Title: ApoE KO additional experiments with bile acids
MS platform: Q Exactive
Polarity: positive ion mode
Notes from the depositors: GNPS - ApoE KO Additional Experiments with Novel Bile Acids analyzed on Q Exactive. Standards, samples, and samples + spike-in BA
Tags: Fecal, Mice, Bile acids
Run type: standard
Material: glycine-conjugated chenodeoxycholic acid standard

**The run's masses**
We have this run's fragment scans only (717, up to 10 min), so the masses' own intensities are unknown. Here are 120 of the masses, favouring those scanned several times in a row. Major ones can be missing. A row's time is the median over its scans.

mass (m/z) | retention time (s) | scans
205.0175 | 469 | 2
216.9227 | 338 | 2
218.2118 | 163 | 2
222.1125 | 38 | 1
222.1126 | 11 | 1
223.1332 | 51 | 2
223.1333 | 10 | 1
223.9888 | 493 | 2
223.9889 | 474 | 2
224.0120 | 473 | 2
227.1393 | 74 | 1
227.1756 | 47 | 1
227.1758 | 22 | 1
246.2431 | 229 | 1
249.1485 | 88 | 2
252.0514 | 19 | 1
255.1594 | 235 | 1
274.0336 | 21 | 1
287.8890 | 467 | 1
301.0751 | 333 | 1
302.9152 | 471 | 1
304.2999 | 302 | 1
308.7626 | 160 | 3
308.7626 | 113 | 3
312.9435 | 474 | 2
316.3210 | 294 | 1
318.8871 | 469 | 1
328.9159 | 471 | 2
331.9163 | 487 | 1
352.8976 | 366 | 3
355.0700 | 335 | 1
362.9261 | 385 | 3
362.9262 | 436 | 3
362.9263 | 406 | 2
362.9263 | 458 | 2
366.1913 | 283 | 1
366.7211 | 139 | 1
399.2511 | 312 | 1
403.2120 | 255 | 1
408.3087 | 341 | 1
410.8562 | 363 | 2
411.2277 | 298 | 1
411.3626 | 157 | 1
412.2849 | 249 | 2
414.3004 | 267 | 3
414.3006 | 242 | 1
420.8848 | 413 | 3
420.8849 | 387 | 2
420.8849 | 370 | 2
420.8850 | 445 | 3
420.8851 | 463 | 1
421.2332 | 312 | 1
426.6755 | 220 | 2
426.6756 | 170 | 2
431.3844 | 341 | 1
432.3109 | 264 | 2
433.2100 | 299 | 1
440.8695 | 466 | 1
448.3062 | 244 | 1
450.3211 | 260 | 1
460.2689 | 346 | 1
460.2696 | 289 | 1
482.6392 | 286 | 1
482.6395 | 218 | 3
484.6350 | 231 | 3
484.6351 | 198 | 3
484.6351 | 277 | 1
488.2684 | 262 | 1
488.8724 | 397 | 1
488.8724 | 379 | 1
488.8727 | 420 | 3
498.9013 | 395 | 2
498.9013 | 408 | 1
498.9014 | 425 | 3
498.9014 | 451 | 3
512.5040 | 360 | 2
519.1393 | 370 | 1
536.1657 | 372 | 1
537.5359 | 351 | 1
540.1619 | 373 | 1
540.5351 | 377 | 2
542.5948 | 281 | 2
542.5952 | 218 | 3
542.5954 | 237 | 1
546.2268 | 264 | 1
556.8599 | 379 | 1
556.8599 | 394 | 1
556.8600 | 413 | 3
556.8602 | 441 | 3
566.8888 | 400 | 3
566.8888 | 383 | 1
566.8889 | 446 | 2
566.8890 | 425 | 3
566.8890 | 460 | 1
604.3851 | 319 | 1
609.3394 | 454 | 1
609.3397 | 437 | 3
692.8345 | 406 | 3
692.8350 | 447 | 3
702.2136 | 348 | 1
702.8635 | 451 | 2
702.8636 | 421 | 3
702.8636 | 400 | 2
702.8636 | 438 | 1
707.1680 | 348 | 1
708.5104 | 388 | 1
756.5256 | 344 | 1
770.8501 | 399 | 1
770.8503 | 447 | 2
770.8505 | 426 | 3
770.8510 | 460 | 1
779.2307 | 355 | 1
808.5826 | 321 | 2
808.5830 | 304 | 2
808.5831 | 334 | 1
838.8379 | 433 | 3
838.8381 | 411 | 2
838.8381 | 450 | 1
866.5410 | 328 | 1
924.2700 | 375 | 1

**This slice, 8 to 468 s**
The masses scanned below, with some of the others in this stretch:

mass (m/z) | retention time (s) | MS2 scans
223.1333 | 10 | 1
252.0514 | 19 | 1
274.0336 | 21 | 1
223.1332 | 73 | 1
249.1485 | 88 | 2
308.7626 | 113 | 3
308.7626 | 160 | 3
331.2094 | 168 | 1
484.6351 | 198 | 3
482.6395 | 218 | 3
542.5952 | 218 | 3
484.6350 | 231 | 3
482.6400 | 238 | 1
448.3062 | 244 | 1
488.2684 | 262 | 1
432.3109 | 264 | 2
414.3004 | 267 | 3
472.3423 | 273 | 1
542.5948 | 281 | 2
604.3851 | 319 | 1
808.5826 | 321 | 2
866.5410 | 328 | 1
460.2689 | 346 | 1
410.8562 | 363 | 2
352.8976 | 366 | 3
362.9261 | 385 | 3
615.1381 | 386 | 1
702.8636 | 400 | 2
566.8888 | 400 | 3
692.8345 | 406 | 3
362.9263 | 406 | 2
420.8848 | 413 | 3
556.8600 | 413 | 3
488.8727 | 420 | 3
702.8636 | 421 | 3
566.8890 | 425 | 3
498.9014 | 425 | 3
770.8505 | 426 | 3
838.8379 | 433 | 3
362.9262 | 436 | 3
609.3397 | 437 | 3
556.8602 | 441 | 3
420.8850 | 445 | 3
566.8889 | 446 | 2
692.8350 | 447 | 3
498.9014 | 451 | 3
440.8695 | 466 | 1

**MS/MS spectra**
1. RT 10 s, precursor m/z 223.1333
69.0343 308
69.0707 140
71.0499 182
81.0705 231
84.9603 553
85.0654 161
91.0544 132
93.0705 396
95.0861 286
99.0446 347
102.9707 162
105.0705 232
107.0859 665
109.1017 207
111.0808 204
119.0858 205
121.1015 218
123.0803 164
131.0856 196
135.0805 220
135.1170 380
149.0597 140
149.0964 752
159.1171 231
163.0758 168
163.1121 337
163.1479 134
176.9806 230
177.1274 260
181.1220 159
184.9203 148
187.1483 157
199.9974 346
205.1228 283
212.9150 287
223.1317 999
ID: Mass differences fit H2O to 205.1228, CH2O2 to 177.1274, C2H4O2 to 163.1121, CH2O2 + H2O to 159.1171. Small ions: 163.1479 C12H19+, 163.1121 C11H15O+, 159.1171 C12H15+, 149.0964 C10H13O+, 135.1170 C10H15+, 135.0805 C9H11O+, 131.0856 C10H11+, 123.0803 C8H11O+, 121.1015 C9H13+, 119.0858 C9H11+, 111.0808 C7H11O+, 109.1017 C8H13+, 107.0859 C8H11+, 105.0705 C8H9+, 99.0446 C5H7O2+, 95.0861 C7H11+, 93.0705 C7H9+, 91.0544 C7H7+, 85.0654 C5H9O+, 81.0705 C6H9+, 71.0499 C4H7O+. Commonly read as 91.0544 (benzyl or tropylium), though other structures fit.

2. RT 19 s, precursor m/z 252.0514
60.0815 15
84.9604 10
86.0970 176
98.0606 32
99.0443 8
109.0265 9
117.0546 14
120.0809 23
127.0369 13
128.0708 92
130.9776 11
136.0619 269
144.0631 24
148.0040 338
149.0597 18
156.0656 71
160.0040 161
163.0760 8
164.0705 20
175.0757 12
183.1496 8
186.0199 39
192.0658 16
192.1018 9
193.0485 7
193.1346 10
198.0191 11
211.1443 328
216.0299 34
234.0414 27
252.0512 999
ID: Likely TES, O=S(=O)(O)CCNC(CO)(CO)CO (C6H15NO6S, [M+Na]+). Likely class: Organic sulfonic acids and derivatives. This ion alone may not settle the call.
Peak assignments: 252.0512 precursor; 234.0414 C6H13NNaO5S+ loss of H2O; 160.0040 C3H7NNaO3S+ loss of C3H8O3; 148.0040 C2H7NNaO3S+ loss of C4H8O3; 144.0631 C4H11NNaO3+ loss of C2H4O3S; 128.0708 C6H10NO2+; 117.0546 C5H9O3+; 98.0606 C5H8NO+; 86.0970 C5H12N+ loss of CH3NaO6S; 60.0815 C3H10N+ loss of C3H5NaO6S

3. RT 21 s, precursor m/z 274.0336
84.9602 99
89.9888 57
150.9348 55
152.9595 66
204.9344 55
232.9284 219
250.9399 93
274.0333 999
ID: Comes out with scan 2, and the two masses fit one molecule, C6H15NO6S, as [M+Na]+ there and [M+2Na-H]+ here. Going by this scan only: Likely inorganic or metal-containing ion.

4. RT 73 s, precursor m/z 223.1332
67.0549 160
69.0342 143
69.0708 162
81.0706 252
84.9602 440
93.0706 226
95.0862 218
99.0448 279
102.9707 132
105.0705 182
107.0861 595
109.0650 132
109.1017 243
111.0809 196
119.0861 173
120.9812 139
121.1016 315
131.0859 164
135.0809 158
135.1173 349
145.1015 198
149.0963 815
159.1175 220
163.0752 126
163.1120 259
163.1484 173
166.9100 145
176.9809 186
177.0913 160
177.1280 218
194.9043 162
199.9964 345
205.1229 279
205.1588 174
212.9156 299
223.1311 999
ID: Mass differences fit H2O to 205.1229, CH2O2 to 177.1280, C2H4O2 to 163.1120, CH2O2 + H2O to 159.1175. Small ions: 163.1484 C12H19+, 163.1120 C11H15O+, 159.1175 C12H15+, 149.0963 C10H13O+, 145.1015 C11H13+, 135.1173 C10H15+, 135.0809 C9H11O+, 131.0859 C10H11+, 121.1016 C9H13+, 119.0861 C9H11+, 111.0809 C7H11O+, 109.1017 C8H13+, 109.0650 C7H9O+, 107.0861 C8H11+, 105.0705 C8H9+, 99.0448 C5H7O2+, 95.0862 C7H11+, 93.0706 C7H9+, 81.0706 C6H9+, 69.0342 C4H5O+, 67.0549 C5H7+.

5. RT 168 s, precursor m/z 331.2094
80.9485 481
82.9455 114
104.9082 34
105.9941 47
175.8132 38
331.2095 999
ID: Composition C15H32NaO6+; not identified further. This ion alone may not settle the call.

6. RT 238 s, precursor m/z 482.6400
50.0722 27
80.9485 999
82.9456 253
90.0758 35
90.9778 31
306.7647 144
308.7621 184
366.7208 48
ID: Likely inorganic or metal-containing ion.

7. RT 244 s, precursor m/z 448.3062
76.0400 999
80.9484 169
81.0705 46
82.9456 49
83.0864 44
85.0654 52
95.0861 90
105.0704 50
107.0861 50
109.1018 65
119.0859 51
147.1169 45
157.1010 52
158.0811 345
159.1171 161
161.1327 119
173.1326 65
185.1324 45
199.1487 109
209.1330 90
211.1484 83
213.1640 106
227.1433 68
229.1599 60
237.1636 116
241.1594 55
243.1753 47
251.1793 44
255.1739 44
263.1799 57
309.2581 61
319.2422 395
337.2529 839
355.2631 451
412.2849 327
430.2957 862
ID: [M+H-H2O]+ of C26H43NO6; best candidate, uncertain: glycocholic acid, CC(CCC(=O)NCC(=O)O)C1CCC2C3C(O)CC4CC(O)CCC4(C)C3CC(O)C12C. Likely class: Steroids and steroid derivatives.
Chance of each structure for C26H43NO6 [M+H-H2O]+: 58% glycocholic acid, CC(CCC(=O)NCC(=O)O)C1CCC2C3C(O)CC4CC(O)CCC4(C)C3CC(O)C12C; 5% CC(CCC(=O)NCC(=O)O)C1CCC2C3(O)CCC4CC(O)CCC4(C)C3CC(O)C12C; 37% something else
Peak assignments: 430.2957 C26H40NO4+ loss of H2O; 412.2849 C26H38NO3+ loss of 2 H2O; 355.2631 C24H35O2+ loss of C2H7NO3; 337.2529 C24H33O+; 319.2422 C24H31+; 309.2581 C23H33+ loss of C3H9NO5; 243.1753 C17H23O+; 241.1594 C17H21O+; 237.1636 C18H21+; 229.1599 C16H21O+; 227.1433 C16H19O+; 213.1640 C16H21+; 211.1484 C16H19+; 209.1330 C16H17+; 199.1487 C15H19+; 185.1324 C14H17+; 173.1326 C13H17+; 161.1327 C12H17+; 159.1171 C12H15+; 158.0811 C7H12NO3+; 157.1010 C12H13+; 147.1169 C11H15+; 119.0859 C9H11+; 109.1018 C8H13+; 107.0861 C8H11+; 105.0704 C8H9+; 95.0861 C7H11+; 85.0654 C5H9O+; 83.0864 C6H11+; 81.0705 C6H9+; 76.0400 C2H6NO2+

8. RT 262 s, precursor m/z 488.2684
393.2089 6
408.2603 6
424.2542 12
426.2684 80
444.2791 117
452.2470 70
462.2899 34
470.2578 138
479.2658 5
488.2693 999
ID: Mass differences fit H2O to 470.2578, 2 H2O to 452.2470, CO2 to 444.2791. Formula candidates: C24H42NO7S+, score 0.62. Top candidate: [M+H]+ of C24H41NO7S. If C24H42NO7S+: peaks explained: 470.2578 C24H40NO6S+, 452.2470 C24H38NO5S+, 444.2791 C23H42NO5S+, 426.2684 C23H40NO4S+, 424.2542 C23H38NO4S+.

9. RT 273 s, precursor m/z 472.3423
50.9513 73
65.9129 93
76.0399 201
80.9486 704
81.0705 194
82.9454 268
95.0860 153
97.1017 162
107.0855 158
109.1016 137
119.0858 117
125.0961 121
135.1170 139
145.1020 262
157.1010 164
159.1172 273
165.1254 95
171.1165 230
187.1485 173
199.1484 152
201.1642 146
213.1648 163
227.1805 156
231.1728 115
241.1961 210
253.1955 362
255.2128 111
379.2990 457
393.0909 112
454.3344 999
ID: Composition C29H46NO4+; not identified further. Likely class: Steroids and steroid derivatives.
Peak assignments: 379.2990 C27H39O+ loss of C2H7NO3; 253.1955 C19H25+; 241.1961 C18H25+; 227.1805 C17H23+; 213.1648 C16H21+; 201.1642 C15H21+; 199.1484 C15H19+; 187.1485 C14H19+; 171.1165 C13H15+; 159.1172 C12H15+; 157.1010 C12H13+; 145.1020 C11H13+; 135.1170 C10H15+; 125.0961 C8H13O+; 119.0858 C9H11+; 109.1016 C8H13+; 107.0855 C8H11+; 97.1017 C7H13+; 95.0860 C7H11+; 81.0705 C6H9+; 76.0399 C2H6NO2+

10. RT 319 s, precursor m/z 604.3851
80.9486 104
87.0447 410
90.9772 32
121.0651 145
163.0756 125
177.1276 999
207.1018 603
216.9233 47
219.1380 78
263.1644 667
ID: Likely Cc1cc(CCC(=O)OCCOCCOCCOC(=O)CCc2cc(C)c(O)c(C(C)(C)C)c2)cc(C(C)(C)C)c1O (C34H50O8, [M+NH4]+). Likely class: Benzene and substituted derivatives.
Chance of each structure for C34H50O8 [M+NH4]+: 84% Cc1cc(CCC(=O)OCCOCCOCCOC(=O)CCc2cc(C)c(O)c(C(C)(C)C)c2)cc(C(C)(C)C)c1O; 16% something else
Peak assignments: 263.1644 C16H23O3+ from *CCOC(=O)CCc1cc(C)c(O)c(C(C)(C)C)c1; 219.1380 C14H19O2+ from *C(=O)CCc1cc(C)c(O)c(C(C)(C)C)c1; 207.1018 C12H15O3+; 177.1276 C12H17O+ from *Cc1cc(C)c(O)c(C(C)(C)C)c1; 163.0756 C10H11O2+; 121.0651 C8H9O+; 87.0447 C4H7O2+

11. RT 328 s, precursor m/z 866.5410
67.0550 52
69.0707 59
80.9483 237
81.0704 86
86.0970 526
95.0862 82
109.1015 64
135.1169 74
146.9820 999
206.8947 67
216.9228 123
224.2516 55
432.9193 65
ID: Small ions: 135.1169 C10H15+, 109.1015 C8H13+, 95.0862 C7H11+, 86.0970 C5H12N+, 81.0704 C6H9+, 67.0550 C5H7+. Commonly read as 86.0970 (leucine or isoleucine immonium), though other structures fit.

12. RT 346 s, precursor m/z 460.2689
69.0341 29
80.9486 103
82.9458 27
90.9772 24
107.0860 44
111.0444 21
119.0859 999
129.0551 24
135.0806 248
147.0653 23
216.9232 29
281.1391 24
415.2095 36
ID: Small ions: 135.0806 C9H11O+, 119.0859 C9H11+. Formula candidates: C26H38NO6+, score 0.25. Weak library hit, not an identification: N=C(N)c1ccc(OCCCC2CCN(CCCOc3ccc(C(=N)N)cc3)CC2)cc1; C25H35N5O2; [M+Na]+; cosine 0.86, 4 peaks.

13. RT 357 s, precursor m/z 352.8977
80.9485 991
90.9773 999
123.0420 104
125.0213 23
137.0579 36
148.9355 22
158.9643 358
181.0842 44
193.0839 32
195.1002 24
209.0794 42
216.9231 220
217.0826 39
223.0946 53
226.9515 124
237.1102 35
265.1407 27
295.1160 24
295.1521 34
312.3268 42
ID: Likely inorganic or metal-containing ion.

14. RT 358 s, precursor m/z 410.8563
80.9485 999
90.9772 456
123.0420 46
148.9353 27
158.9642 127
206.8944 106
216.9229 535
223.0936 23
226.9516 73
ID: Likely inorganic or metal-containing ion.

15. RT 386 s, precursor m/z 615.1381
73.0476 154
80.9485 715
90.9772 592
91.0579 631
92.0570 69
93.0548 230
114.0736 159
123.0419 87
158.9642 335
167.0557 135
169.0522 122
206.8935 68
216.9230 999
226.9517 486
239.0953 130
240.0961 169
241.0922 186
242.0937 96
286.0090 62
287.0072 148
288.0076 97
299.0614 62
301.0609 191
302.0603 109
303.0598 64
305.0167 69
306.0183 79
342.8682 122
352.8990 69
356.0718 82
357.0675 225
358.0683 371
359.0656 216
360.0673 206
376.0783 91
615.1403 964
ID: Small ions: 93.0548 C3H9O3+.

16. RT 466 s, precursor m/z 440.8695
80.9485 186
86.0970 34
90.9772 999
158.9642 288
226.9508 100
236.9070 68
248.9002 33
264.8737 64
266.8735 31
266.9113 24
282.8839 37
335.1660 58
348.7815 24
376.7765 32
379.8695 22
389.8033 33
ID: Likely inorganic or metal-containing ion.

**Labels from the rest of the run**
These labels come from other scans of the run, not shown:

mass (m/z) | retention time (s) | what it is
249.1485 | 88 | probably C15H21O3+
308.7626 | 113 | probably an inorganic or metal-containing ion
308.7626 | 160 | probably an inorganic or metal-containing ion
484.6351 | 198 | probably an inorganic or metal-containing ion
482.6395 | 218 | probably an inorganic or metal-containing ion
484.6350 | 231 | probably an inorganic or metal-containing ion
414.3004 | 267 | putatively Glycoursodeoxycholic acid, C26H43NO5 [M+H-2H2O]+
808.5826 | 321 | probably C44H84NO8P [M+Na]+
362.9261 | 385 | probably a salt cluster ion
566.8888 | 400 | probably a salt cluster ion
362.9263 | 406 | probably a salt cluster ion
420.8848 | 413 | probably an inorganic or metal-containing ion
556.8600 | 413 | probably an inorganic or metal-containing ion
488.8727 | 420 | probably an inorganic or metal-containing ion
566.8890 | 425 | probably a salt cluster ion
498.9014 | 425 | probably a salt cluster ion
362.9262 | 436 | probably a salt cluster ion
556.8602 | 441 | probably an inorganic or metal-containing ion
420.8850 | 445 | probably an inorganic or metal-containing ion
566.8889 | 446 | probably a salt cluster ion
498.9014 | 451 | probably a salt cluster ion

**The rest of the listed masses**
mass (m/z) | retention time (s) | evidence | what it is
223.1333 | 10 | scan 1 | unknown
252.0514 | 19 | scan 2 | likely TES, C6H15NO6S [M+Na]+, usually a lab contaminant
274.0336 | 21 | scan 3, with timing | probably [M+2Na-H]+ of the molecule that gives 252.0514 (likely TES), usually a lab contaminant
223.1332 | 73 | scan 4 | unknown
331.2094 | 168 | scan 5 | probably C15H32NaO6+
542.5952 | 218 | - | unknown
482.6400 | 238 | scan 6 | probably an inorganic or metal-containing ion
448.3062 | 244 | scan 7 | tentatively glycocholic acid, C26H43NO6 [M+H-H2O]+
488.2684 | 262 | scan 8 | unknown
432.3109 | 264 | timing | probably [M+H-H2O]+ of the molecule that gives 414.3004 (putatively Glycoursodeoxycholic acid)
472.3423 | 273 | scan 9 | C29H46NO4+
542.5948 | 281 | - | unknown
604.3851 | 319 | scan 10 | likely Cc1cc(CCC(=O)OCCOCCOCCOC(=O)CCc2cc(C)c(O)c(C(C)(C)C)c2)cc(C(C)(C)C)c1O, C34H50O8 [M+NH4]+, usually a lab contaminant
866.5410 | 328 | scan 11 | unknown
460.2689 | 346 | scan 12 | unknown
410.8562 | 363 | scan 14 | probably an inorganic or metal-containing ion
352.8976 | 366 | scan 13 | probably an inorganic or metal-containing ion
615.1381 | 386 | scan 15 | unknown
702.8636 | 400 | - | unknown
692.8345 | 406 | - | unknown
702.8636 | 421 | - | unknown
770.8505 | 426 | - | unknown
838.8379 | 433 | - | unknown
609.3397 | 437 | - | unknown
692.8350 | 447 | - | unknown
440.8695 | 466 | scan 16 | probably an inorganic or metal-containing ion

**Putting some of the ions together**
- At 19 s, 2 masses probably come from one molecule, likely TES (C6H15NO6S), usually a lab contaminant: 252.0514 [M+Na]+ and 274.0336 [M+2Na-H]+.
- At 267 s, 2 masses probably come from one molecule, putatively Glycoursodeoxycholic acid (C26H43NO5): 414.3004 [M+H-2H2O]+ and 432.3109 [M+H-H2O]+.